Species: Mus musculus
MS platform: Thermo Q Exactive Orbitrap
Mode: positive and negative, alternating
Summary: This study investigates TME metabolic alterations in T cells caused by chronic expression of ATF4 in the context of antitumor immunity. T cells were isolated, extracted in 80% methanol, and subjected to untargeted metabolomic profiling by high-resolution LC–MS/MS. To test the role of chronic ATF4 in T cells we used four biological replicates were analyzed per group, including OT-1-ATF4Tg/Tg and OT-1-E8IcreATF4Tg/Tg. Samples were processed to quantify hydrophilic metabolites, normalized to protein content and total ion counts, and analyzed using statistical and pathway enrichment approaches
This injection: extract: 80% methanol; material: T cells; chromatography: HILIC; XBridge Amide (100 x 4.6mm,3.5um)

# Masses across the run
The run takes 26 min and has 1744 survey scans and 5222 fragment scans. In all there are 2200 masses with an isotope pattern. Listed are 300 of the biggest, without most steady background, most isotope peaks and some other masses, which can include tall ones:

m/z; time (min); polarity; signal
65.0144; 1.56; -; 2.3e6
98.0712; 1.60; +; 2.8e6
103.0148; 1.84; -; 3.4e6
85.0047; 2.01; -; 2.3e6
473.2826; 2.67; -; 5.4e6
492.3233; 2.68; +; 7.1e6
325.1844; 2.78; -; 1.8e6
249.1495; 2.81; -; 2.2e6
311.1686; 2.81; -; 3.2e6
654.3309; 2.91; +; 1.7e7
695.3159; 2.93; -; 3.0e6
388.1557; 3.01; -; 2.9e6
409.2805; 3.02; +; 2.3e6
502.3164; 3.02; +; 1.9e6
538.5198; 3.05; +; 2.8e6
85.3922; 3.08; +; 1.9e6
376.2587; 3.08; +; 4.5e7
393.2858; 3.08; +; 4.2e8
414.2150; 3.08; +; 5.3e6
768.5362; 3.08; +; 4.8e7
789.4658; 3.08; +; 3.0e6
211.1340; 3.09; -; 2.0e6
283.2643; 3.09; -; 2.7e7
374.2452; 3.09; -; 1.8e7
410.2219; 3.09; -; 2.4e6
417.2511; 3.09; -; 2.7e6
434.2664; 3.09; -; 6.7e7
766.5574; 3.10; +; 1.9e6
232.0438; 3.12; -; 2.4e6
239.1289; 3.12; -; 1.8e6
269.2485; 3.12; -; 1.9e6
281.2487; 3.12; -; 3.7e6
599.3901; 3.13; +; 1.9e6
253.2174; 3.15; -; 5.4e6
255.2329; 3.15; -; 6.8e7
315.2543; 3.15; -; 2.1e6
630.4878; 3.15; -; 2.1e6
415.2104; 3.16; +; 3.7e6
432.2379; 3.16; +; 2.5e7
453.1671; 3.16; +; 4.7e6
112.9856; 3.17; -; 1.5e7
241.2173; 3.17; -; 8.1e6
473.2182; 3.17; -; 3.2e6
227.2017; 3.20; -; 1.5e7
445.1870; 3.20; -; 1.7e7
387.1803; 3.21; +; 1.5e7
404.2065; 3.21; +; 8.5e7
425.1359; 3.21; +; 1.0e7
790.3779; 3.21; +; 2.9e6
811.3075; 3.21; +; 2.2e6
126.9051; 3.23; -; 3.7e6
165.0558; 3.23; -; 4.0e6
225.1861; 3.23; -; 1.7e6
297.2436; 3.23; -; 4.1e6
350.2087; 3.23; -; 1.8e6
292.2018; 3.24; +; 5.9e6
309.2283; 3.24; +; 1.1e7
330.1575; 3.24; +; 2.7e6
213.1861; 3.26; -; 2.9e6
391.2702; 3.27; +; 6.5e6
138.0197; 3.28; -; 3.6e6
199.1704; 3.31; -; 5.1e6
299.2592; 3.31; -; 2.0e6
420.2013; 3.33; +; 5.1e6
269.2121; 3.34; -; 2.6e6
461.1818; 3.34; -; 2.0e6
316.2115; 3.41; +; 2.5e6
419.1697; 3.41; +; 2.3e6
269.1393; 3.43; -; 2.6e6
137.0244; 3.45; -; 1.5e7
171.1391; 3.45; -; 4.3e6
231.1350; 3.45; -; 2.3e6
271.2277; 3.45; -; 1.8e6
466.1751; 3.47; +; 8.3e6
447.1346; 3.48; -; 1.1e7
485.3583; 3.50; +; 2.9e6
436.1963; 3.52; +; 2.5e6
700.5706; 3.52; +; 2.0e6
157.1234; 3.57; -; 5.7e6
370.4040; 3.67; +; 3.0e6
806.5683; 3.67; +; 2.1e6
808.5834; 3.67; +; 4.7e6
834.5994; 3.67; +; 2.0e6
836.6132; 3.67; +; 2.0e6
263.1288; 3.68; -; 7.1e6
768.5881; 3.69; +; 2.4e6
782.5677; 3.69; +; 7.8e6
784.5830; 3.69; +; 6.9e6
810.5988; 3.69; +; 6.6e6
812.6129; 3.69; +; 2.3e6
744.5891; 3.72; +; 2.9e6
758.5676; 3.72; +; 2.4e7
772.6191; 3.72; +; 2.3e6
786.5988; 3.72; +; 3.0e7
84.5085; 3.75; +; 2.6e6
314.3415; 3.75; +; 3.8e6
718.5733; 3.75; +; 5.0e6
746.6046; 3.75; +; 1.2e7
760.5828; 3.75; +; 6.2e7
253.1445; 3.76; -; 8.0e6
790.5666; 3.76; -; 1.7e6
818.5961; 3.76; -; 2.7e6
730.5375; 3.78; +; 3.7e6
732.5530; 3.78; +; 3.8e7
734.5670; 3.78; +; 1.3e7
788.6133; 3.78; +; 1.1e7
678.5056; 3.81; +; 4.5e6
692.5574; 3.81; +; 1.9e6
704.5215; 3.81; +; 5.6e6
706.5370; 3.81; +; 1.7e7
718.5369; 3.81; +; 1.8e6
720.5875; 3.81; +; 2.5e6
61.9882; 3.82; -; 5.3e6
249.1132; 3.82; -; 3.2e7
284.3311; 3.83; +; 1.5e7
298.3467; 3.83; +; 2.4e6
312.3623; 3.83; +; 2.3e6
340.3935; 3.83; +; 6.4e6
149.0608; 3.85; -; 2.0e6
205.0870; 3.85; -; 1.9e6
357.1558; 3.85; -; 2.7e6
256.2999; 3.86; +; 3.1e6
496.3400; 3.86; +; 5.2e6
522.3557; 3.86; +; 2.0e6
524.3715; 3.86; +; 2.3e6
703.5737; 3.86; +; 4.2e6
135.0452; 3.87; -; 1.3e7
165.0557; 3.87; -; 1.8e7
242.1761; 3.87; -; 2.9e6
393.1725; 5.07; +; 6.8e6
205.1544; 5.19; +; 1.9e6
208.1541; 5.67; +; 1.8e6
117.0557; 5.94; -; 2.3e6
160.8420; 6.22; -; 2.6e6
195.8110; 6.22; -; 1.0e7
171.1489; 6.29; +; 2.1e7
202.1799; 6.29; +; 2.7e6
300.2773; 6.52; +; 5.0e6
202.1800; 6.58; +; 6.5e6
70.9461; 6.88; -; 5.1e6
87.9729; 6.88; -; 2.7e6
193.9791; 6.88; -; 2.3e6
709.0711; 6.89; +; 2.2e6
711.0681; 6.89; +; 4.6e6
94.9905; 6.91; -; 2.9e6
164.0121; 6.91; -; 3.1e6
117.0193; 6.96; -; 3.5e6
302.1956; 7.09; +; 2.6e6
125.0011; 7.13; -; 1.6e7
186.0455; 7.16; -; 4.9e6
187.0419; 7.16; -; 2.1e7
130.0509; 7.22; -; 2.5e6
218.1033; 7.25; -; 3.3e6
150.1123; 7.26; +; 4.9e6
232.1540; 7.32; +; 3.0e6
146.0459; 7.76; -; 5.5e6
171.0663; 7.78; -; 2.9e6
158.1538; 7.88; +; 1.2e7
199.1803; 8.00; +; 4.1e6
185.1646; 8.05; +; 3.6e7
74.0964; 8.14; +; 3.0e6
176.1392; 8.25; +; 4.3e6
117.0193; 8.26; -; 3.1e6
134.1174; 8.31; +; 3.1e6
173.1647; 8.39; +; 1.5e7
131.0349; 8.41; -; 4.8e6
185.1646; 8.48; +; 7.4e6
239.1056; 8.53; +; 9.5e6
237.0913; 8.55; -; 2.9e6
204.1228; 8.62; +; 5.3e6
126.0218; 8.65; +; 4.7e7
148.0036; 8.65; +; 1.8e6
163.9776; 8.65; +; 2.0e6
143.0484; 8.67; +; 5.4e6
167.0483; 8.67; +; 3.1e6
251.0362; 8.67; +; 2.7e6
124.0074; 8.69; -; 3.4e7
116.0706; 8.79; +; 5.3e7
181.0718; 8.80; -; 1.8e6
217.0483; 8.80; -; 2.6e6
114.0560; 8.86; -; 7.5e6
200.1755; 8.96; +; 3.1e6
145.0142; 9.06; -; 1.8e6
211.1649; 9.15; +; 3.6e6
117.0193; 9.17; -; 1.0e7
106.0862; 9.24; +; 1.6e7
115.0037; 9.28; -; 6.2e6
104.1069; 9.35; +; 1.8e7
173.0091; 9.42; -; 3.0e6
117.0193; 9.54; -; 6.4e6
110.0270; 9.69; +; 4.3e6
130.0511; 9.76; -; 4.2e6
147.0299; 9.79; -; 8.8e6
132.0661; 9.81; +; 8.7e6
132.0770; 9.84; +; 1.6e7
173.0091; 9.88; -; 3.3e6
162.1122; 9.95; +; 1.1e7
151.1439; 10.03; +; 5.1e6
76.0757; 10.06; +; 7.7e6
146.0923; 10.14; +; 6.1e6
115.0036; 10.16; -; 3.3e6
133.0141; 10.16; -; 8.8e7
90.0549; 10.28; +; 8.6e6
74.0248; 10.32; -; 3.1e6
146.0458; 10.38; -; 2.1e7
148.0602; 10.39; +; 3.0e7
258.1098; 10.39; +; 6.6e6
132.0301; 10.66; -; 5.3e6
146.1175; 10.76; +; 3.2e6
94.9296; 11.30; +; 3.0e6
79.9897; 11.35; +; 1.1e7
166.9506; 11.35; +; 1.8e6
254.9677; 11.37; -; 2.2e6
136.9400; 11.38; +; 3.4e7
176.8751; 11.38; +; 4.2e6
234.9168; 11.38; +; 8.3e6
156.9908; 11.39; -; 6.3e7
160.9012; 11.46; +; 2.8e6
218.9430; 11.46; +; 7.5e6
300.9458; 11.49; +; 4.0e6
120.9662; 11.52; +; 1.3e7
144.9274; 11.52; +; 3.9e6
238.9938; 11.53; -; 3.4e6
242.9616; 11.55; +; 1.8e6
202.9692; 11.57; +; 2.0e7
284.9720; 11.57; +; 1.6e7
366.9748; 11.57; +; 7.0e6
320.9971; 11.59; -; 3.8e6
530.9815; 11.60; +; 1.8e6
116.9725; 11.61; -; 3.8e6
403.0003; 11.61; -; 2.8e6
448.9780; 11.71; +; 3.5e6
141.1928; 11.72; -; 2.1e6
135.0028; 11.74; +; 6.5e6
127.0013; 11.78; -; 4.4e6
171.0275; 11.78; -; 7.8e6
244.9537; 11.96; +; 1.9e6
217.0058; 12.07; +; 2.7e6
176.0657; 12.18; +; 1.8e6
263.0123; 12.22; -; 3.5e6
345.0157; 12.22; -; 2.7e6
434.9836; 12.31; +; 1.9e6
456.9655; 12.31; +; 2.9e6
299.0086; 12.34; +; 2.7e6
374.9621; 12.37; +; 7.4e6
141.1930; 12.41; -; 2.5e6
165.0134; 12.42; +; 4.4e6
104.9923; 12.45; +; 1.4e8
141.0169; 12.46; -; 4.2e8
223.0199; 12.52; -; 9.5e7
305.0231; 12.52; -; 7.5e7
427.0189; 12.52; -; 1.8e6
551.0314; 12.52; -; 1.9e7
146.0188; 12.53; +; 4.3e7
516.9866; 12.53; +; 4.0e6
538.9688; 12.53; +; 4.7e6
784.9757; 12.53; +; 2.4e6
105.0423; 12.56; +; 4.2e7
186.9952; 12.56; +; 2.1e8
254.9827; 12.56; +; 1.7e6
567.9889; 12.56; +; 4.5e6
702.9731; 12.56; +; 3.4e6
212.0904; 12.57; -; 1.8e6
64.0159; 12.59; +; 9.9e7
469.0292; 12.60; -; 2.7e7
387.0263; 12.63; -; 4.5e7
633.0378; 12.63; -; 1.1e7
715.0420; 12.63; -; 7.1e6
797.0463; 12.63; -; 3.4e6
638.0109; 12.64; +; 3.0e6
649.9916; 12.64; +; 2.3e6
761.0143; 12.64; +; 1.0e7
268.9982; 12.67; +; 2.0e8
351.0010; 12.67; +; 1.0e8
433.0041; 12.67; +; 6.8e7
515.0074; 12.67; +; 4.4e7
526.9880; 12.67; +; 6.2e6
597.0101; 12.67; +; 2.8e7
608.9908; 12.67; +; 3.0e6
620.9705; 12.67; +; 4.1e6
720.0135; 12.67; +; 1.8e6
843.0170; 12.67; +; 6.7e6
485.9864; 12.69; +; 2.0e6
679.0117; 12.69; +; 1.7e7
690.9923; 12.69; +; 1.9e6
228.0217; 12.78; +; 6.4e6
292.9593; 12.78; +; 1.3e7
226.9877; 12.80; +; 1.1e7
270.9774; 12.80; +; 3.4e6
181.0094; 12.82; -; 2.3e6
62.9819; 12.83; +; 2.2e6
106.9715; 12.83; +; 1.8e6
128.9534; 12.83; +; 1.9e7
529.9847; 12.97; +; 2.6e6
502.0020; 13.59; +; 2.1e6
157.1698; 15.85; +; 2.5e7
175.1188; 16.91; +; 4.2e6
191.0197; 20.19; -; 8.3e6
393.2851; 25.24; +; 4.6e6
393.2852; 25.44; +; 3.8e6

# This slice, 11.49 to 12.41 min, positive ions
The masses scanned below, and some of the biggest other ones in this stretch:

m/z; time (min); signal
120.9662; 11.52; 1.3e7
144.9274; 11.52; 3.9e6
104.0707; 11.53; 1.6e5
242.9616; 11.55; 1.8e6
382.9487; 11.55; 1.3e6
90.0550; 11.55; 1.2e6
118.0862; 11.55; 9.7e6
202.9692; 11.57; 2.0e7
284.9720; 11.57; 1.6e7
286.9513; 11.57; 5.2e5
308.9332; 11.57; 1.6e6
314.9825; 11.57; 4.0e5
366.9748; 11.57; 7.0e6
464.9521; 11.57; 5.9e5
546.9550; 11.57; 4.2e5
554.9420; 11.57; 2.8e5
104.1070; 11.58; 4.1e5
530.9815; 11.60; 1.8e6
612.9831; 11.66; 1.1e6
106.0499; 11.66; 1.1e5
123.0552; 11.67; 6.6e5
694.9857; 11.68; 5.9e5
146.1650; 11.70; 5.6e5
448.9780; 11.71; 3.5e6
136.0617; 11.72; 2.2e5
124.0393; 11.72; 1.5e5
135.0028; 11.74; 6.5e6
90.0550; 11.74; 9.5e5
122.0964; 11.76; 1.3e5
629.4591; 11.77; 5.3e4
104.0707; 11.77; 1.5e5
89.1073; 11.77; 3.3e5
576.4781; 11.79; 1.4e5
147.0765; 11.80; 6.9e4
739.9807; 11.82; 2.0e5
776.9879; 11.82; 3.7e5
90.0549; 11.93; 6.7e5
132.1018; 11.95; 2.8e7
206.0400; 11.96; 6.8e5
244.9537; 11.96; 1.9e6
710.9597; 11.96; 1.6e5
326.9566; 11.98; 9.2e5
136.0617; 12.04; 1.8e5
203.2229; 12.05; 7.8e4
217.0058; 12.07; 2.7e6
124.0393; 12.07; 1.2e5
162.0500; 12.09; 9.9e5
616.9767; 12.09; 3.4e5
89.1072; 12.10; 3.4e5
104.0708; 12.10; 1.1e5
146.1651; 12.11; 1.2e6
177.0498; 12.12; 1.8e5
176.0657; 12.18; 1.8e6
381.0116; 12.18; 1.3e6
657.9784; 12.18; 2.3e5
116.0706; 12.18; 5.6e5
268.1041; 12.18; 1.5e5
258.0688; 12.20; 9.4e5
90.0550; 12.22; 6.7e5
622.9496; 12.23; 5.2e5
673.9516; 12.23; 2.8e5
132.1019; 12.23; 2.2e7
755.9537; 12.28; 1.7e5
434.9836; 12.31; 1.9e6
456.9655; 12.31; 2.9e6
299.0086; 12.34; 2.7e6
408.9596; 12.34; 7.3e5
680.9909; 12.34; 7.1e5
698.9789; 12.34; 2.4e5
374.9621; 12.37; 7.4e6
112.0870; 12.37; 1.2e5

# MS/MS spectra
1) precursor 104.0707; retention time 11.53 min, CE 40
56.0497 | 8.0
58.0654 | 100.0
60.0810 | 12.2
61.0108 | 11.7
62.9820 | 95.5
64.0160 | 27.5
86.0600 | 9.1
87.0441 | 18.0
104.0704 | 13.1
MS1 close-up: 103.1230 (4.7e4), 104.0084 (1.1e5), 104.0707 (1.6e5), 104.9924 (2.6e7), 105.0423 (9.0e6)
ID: Likely formula C4H9NO2 ([M+H]+, ion C4H10NO2+).

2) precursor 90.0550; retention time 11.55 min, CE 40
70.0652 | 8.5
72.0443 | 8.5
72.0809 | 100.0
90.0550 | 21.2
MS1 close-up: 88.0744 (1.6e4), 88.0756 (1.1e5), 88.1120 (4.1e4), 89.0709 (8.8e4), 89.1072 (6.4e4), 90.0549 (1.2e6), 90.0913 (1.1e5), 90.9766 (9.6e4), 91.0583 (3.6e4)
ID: Ion formula C3H8NO2+; adduct and structure open. Much of the strong signal is not assigned to this ion.

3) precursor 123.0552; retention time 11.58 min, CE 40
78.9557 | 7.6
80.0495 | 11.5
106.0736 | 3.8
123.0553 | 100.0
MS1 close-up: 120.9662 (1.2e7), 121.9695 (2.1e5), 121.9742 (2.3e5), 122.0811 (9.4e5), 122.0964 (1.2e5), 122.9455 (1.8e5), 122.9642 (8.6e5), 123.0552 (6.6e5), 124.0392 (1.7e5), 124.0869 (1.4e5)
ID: Likely formula C6H6N2O ([M+H]+, ion C6H7N2O+). The spectrum may be mixed.
Ranked candidates for C6H6N2O [M+H]+: 0.48 Nicotinamide, NC(=O)c1cccnc1; 0.17 Isonicotinamide, NC(=O)c1ccncc1; 0.09 4H-pyrrolo[1,2-e][1,2,5]oxadiazine, C1=NOc2cccn2C1; 0.26 none of these
Peak formulas, by exact mass: 80.0495: C5H6N+ loss of HNCO; 123.0553: C6H7N2O+ (precursor)

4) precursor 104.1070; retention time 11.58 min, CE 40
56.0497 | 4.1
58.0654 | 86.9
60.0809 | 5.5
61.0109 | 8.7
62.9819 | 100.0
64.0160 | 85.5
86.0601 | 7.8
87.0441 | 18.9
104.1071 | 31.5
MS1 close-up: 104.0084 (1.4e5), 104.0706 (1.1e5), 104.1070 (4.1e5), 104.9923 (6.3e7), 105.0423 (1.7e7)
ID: Ion formula C5H14NO+; adduct and structure open. Much of the strong signal is not assigned to this ion.

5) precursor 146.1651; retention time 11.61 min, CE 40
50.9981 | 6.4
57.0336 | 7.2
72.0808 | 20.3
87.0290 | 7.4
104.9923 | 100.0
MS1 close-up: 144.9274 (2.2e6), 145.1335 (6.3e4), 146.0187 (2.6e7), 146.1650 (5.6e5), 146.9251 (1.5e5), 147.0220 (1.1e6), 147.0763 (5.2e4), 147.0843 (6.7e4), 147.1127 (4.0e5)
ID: Tentative composition C7H20N3+. Much of the strong signal is not assigned to this ion. The spectrum may be mixed.

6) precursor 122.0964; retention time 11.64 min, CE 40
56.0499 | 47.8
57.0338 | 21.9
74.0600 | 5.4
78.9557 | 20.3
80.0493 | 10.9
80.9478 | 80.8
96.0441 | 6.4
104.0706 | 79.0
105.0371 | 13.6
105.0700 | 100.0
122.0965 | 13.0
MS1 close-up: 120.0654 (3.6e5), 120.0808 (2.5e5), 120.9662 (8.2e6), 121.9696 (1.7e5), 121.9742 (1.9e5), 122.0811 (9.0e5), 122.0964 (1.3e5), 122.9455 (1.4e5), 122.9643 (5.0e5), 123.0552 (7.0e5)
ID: Likely formula C8H11N ([M+H]+, ion C8H12N+). The spectrum may be mixed.

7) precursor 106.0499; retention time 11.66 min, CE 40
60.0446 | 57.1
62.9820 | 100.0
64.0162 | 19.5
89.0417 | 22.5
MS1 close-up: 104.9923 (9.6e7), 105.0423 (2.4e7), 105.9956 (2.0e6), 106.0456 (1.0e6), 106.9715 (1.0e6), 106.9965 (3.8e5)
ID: Ion formula C3H8NO3+; adduct and structure open. Much of the strong signal is not assigned to this ion. The spectrum may be mixed.

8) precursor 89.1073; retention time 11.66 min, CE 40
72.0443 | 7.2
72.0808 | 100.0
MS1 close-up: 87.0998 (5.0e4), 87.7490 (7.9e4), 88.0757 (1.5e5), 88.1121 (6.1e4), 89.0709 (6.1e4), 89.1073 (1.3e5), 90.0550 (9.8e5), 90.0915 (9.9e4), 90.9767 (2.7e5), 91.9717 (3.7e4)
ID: Tentatively Putrescine, NCCCCN or a related isomer (C4H12N2, [M+H]+). Class: Organonitrogen compounds.
Ranked candidates for C4H12N2 [M+H]+: 0.46 Putrescine, NCCCCN; 0.54 none of these
Peak formulas, by exact mass: 72.0808: C4H10N+ loss of NH3

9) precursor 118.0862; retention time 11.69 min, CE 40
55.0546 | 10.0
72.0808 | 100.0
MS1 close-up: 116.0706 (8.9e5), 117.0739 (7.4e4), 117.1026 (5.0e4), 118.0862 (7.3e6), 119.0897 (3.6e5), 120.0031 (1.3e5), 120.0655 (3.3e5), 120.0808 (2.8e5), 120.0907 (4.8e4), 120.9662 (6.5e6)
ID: Ion formula C5H12NO2+; adduct and structure open. Class: Carboxylic acids and derivatives.
Peak formulas, by exact mass: 55.0546: C4H7+ loss of CH5NO2; 72.0808: C4H10N+ loss of CH2O2

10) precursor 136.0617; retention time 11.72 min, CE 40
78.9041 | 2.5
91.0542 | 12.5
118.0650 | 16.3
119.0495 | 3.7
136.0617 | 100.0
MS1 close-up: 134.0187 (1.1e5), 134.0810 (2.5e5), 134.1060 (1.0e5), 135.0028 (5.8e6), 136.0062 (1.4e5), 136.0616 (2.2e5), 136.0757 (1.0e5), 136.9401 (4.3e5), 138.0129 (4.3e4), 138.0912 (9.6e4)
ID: Tentative composition C5H6N5+. The spectrum may be mixed.

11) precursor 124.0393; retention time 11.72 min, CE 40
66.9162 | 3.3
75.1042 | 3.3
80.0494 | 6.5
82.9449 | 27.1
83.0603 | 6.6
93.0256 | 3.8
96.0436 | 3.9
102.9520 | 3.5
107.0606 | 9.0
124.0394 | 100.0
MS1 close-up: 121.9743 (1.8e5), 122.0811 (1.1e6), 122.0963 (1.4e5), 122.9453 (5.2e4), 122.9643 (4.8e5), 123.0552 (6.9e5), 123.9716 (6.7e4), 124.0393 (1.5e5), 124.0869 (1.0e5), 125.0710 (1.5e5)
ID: Ion formula C6H6NO2+; adduct and structure open. The spectrum may be mixed.

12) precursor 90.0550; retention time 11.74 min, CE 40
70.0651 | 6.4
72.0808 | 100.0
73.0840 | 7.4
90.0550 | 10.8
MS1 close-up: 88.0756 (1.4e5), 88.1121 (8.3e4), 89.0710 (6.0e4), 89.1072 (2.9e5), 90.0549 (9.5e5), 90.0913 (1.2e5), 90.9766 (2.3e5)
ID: Ion formula C3H8NO2+; adduct and structure open. Much of the strong signal is not assigned to this ion.

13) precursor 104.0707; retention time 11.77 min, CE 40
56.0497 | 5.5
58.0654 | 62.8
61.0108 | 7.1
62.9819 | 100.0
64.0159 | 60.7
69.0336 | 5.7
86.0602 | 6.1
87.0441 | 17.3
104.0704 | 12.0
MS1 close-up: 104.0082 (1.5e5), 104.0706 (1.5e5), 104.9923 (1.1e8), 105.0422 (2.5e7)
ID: Likely formula C4H9NO2 ([M+H]+, ion C4H10NO2+). Much of the strong signal is not assigned to this ion. The spectrum may be mixed.

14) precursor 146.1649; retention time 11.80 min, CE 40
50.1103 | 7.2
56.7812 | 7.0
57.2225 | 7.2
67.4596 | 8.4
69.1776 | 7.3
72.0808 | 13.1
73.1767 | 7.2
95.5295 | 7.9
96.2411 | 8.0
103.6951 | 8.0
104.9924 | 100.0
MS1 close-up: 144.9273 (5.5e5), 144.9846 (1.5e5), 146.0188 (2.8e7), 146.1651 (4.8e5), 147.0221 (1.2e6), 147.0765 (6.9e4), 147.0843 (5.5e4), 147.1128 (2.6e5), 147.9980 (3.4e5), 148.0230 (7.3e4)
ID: Ion formula C7H20N3+; adduct and structure open. This scan alone may not settle the call. Much of the strong signal is not assigned to this ion. The spectrum may be mixed.

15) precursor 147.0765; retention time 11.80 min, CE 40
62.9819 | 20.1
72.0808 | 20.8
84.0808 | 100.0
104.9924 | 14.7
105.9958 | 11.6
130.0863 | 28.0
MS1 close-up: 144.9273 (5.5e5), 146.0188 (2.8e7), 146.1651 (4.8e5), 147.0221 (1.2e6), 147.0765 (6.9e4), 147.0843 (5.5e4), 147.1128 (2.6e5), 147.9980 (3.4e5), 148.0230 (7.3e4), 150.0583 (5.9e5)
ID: Ion formula C5H11N2O3+; adduct and structure open. This ion alone may not settle the call. The spectrum may be mixed.

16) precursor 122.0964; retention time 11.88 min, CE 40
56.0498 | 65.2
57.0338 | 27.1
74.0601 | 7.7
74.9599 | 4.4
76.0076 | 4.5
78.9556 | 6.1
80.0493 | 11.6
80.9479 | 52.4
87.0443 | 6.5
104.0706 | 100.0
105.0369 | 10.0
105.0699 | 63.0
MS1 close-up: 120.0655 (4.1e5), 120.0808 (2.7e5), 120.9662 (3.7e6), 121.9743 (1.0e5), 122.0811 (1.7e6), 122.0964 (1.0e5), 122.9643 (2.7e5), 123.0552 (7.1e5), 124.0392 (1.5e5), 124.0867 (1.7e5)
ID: Ion formula C8H12N+; adduct and structure open. The spectrum may be mixed.

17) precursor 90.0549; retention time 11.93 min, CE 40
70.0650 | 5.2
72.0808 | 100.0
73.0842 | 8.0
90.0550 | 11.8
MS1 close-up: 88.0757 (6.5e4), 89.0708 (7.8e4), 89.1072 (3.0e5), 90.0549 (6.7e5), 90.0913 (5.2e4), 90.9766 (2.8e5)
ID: Ion formula C3H8NO2+; adduct and structure open. Much of the strong signal is not assigned to this ion.

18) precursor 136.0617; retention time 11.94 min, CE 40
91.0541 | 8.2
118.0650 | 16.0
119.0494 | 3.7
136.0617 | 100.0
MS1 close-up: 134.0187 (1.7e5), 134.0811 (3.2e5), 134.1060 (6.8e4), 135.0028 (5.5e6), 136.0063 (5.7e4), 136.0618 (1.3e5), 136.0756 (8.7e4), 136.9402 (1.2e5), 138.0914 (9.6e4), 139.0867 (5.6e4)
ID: Tentative composition C5H6N5+. The spectrum may be mixed.

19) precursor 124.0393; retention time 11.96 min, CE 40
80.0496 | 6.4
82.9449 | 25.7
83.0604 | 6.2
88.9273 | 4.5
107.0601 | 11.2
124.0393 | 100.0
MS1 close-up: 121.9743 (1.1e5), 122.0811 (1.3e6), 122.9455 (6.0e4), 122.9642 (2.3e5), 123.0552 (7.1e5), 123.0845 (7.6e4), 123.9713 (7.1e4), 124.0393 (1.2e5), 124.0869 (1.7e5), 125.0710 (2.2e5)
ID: Ion formula C6H6NO2+; adduct and structure open. The spectrum may be mixed.

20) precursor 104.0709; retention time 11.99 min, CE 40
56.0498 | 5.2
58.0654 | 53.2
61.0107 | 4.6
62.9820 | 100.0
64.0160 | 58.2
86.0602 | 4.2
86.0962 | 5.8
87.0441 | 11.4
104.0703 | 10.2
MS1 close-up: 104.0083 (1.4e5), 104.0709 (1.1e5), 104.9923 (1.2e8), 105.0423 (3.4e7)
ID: Likely formula C4H9NO2 ([M+H]+, ion C4H10NO2+). Much of the strong signal is not assigned to this ion. The spectrum may be mixed.

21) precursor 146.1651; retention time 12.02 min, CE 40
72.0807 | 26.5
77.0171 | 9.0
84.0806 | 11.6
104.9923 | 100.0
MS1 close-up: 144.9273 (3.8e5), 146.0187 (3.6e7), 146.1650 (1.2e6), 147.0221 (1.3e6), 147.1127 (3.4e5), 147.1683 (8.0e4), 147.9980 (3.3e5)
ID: Likely formula C7H19N3 ([M+H]+, ion C7H20N3+). Much of the strong signal is not assigned to this ion. The spectrum may be mixed.

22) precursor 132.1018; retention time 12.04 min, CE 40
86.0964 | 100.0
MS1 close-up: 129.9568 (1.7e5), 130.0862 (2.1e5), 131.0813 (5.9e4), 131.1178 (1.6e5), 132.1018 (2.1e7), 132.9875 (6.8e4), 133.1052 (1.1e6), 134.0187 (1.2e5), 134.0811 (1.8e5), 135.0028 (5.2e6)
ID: Likely formula C6H13NO2 ([M+H]+, ion C6H14NO2+). Class: Carboxylic acids and derivatives.
Ranked candidates for C6H13NO2 [M+H]+: 0.36 Leucine, CC(C)CC(N)C(=O)O; 0.09 Norleucine, CCCCC(N)C(=O)O; 0.03 Isoleucine, CCC(C)C(N)C(=O)O; 0.52 none of these
Peak formulas, by exact mass: 86.0964: C5H12N+ loss of CH2O2

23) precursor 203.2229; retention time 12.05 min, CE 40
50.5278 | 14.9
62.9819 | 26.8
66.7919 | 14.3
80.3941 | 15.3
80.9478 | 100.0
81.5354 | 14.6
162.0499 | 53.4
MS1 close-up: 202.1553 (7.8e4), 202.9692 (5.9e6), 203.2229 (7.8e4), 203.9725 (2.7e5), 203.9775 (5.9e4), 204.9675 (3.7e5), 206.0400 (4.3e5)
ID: Ion formula C10H27N4+; adduct and structure open. This scan alone may not settle the call. Much of the strong signal is not assigned to this ion. The spectrum may be mixed.

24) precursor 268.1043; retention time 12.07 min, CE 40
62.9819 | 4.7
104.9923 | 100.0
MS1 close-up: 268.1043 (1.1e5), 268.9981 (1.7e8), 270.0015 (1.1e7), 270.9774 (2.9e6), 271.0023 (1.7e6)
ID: Likely Adenosine, Nc1ncnc2c1ncn2C1OC(CO)C(O)C1O or a close isomer (C10H13N5O4, [M+H]+).
Ranked candidates for C10H13N5O4 [M+H]+: 0.36 Adenosine, Nc1ncnc2c1ncn2C1OC(CO)C(O)C1O; 0.64 none of these

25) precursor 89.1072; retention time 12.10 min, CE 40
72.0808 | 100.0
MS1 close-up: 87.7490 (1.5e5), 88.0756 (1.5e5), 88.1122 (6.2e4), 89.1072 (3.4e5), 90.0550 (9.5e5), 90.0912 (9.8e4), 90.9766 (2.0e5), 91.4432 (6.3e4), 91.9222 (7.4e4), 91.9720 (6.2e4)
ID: Likely formula C4H12N2 ([M+H]+, ion C4H13N2+). Class: Organonitrogen compounds.
Ranked candidates for C4H12N2 [M+H]+: 0.30 Putrescine, NCCCCN; 0.70 none of these
Peak formulas, by exact mass: 72.0808: C4H10N+ loss of NH3

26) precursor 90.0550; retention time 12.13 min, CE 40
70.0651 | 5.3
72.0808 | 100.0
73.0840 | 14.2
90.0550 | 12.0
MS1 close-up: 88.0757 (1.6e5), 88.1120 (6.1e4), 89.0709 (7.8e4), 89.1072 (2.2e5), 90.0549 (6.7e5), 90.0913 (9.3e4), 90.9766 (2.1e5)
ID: Ion formula C3H8NO2+; adduct and structure open. Much of the strong signal is not assigned to this ion.

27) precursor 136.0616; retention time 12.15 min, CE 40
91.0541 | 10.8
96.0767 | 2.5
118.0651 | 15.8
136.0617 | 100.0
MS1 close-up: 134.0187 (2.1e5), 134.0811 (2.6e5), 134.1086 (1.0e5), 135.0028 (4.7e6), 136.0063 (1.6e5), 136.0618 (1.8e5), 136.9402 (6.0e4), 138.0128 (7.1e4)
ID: Tentative composition C5H6N5+.

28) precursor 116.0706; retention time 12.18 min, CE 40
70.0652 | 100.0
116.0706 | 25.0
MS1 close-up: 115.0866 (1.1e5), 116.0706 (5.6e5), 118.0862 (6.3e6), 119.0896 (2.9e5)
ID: Likely Proline, O=C(O)C1CCCN1 or a close isomer (C5H9NO2, [M+H]+). Class: Carboxylic acids and derivatives.
Ranked candidates for C5H9NO2 [M+H]+: 0.46 Proline, O=C(O)C1CCCN1; 0.54 none of these
Peak formulas, by exact mass: 70.0652: C4H8N+ loss of CH2O2; 116.0706: C5H10NO2+ (precursor)

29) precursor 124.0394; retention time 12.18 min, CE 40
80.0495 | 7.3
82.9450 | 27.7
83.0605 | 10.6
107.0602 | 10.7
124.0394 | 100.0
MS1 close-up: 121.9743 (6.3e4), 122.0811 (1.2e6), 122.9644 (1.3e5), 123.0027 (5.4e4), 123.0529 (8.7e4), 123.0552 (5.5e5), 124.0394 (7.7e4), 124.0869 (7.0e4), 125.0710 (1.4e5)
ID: Ion formula C6H6NO2+; adduct and structure open.

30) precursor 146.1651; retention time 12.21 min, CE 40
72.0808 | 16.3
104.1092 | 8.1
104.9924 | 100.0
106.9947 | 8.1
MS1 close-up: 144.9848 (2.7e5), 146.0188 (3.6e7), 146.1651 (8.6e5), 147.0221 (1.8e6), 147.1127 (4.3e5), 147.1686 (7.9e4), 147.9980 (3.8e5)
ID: Tentative composition C7H20N3+. Much of the strong signal is not assigned to this ion. The spectrum may be mixed.

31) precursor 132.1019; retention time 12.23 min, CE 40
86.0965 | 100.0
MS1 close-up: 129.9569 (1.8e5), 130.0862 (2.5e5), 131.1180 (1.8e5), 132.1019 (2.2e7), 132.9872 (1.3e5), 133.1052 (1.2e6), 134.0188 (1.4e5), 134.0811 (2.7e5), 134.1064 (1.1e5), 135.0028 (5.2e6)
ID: Tentatively Isoleucine, CCC(C)C(N)C(=O)O or a related isomer (C6H13NO2, [M+H]+). Class: Carboxylic acids and derivatives.
Ranked candidates for C6H13NO2 [M+H]+: 0.26 Isoleucine, CCC(C)C(N)C(=O)O; 0.09 Leucine, CC(C)CC(N)C(=O)O; 0.03 Norleucine, CCCCC(N)C(=O)O; 0.62 none of these
Peak formulas, by exact mass: 86.0965: C5H12N+ loss of CH2O2

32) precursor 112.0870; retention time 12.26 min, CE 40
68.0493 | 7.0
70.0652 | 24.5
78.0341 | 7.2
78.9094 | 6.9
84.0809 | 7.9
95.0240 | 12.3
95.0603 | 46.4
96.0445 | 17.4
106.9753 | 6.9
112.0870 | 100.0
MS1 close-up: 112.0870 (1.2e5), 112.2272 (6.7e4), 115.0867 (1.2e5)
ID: Likely formula C5H9N3 ([M+H]+, ion C5H10N3+).
Ranked candidates for C5H9N3 [M+H]+: 0.14 2,5-dihydropyrrole-1-carboximidamide, N=C(N)N1CC=CC1; 0.06 5-imino-3,4-dihydro-2H-pyridin-6-amine, N=C1CCCN=C1N; 0.80 none of these
Peak formulas, by exact mass: 68.0493: C4H6N+ loss of CH4N2; 70.0652: C4H8N+ loss of CH2N2; 95.0603: C5H7N2+ loss of NH3; 112.0870: C5H10N3+ (precursor)

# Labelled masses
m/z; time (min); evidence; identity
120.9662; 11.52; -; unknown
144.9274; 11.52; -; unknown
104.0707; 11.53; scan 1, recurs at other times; probably C4H9NO2 [M+H]+ (perhaps background, or a peak's tail)
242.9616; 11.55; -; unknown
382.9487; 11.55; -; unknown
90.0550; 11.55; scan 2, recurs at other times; probably C3H8NO2+ (the spectrum may be mixed) (perhaps background, or a peak's tail)
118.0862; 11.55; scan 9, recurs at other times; C5H12NO2+ (perhaps background, or a peak's tail)
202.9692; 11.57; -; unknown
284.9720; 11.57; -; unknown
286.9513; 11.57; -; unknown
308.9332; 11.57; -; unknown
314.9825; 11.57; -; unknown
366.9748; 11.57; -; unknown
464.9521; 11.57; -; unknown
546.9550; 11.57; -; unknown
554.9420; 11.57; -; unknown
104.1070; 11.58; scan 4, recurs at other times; probably C5H14NO+ (the spectrum may be mixed) (perhaps background, or a peak's tail)
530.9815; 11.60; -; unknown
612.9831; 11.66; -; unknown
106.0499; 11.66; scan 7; probably C3H8NO3+ (the spectrum may be mixed)
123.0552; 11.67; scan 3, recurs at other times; probably C6H6N2O [M+H]+ (the spectrum may be mixed) (perhaps background, or a peak's tail)
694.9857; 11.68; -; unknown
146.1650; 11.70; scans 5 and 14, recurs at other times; tentatively C7H20N3+ (the spectrum may be mixed) (perhaps background, or a peak's tail)
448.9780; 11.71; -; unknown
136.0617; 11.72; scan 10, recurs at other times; tentatively C5H6N5+ (the spectrum may be mixed) (perhaps background, or a peak's tail)
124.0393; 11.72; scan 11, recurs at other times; probably C6H6NO2+ (the spectrum may be mixed) (perhaps background, or a peak's tail)
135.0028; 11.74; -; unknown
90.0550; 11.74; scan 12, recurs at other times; probably C3H8NO2+ (the spectrum may be mixed) (perhaps background, or a peak's tail)
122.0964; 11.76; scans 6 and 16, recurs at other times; probably C8H11N [M+H]+ (the spectrum may be mixed) (perhaps background, or a peak's tail)
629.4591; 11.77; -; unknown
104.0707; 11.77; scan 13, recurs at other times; probably C4H9NO2 [M+H]+ (the spectrum may be mixed) (perhaps background, or a peak's tail)
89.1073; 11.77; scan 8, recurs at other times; tentatively Putrescine or an isomer, C4H12N2 [M+H]+ (perhaps background, or a peak's tail)
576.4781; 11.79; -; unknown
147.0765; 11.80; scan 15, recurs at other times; probably C5H11N2O3+ (the spectrum may be mixed) (perhaps background, or a peak's tail)
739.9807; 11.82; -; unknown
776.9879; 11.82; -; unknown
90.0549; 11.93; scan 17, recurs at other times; probably C3H8NO2+ (the spectrum may be mixed) (perhaps background, or a peak's tail)
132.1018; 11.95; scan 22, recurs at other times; probably C6H13NO2 [M+H]+ (perhaps background, or a peak's tail)
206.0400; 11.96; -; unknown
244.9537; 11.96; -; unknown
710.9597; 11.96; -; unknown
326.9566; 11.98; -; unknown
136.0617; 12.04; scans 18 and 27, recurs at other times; tentatively C5H6N5+ (the spectrum may be mixed) (perhaps background, or a peak's tail)
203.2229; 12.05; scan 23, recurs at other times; probably C10H27N4+ (the spectrum may be mixed) (perhaps background, or a peak's tail)
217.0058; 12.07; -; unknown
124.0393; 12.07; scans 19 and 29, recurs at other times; probably C6H6NO2+ (the spectrum may be mixed) (perhaps background, or a peak's tail)
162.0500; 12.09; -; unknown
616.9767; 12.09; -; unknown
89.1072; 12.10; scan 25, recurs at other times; probably C4H12N2 [M+H]+ (perhaps background, or a peak's tail)
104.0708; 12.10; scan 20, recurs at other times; probably C4H9NO2 [M+H]+ (the spectrum may be mixed) (perhaps background, or a peak's tail)
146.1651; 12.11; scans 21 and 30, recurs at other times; probably C7H19N3 [M+H]+ (the spectrum may be mixed) (perhaps background, or a peak's tail)
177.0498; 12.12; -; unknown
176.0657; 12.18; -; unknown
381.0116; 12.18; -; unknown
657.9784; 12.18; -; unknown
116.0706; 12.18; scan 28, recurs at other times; likely Proline or an isomer, C5H9NO2 [M+H]+ (perhaps background, or a peak's tail)
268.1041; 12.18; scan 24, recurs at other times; likely Adenosine or an isomer, C10H13N5O4 [M+H]+ (perhaps background, or a peak's tail)
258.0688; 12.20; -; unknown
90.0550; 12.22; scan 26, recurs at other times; probably C3H8NO2+ (the spectrum may be mixed) (perhaps background, or a peak's tail)
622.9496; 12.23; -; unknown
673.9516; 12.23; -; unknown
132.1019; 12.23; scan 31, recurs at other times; tentatively Isoleucine or an isomer, C6H13NO2 [M+H]+ (perhaps background, or a peak's tail)
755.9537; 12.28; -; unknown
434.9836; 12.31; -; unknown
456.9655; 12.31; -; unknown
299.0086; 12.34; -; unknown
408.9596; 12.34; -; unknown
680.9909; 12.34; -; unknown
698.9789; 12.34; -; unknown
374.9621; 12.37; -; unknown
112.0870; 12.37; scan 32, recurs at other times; probably C5H9N3 [M+H]+ (perhaps background, or a peak's tail)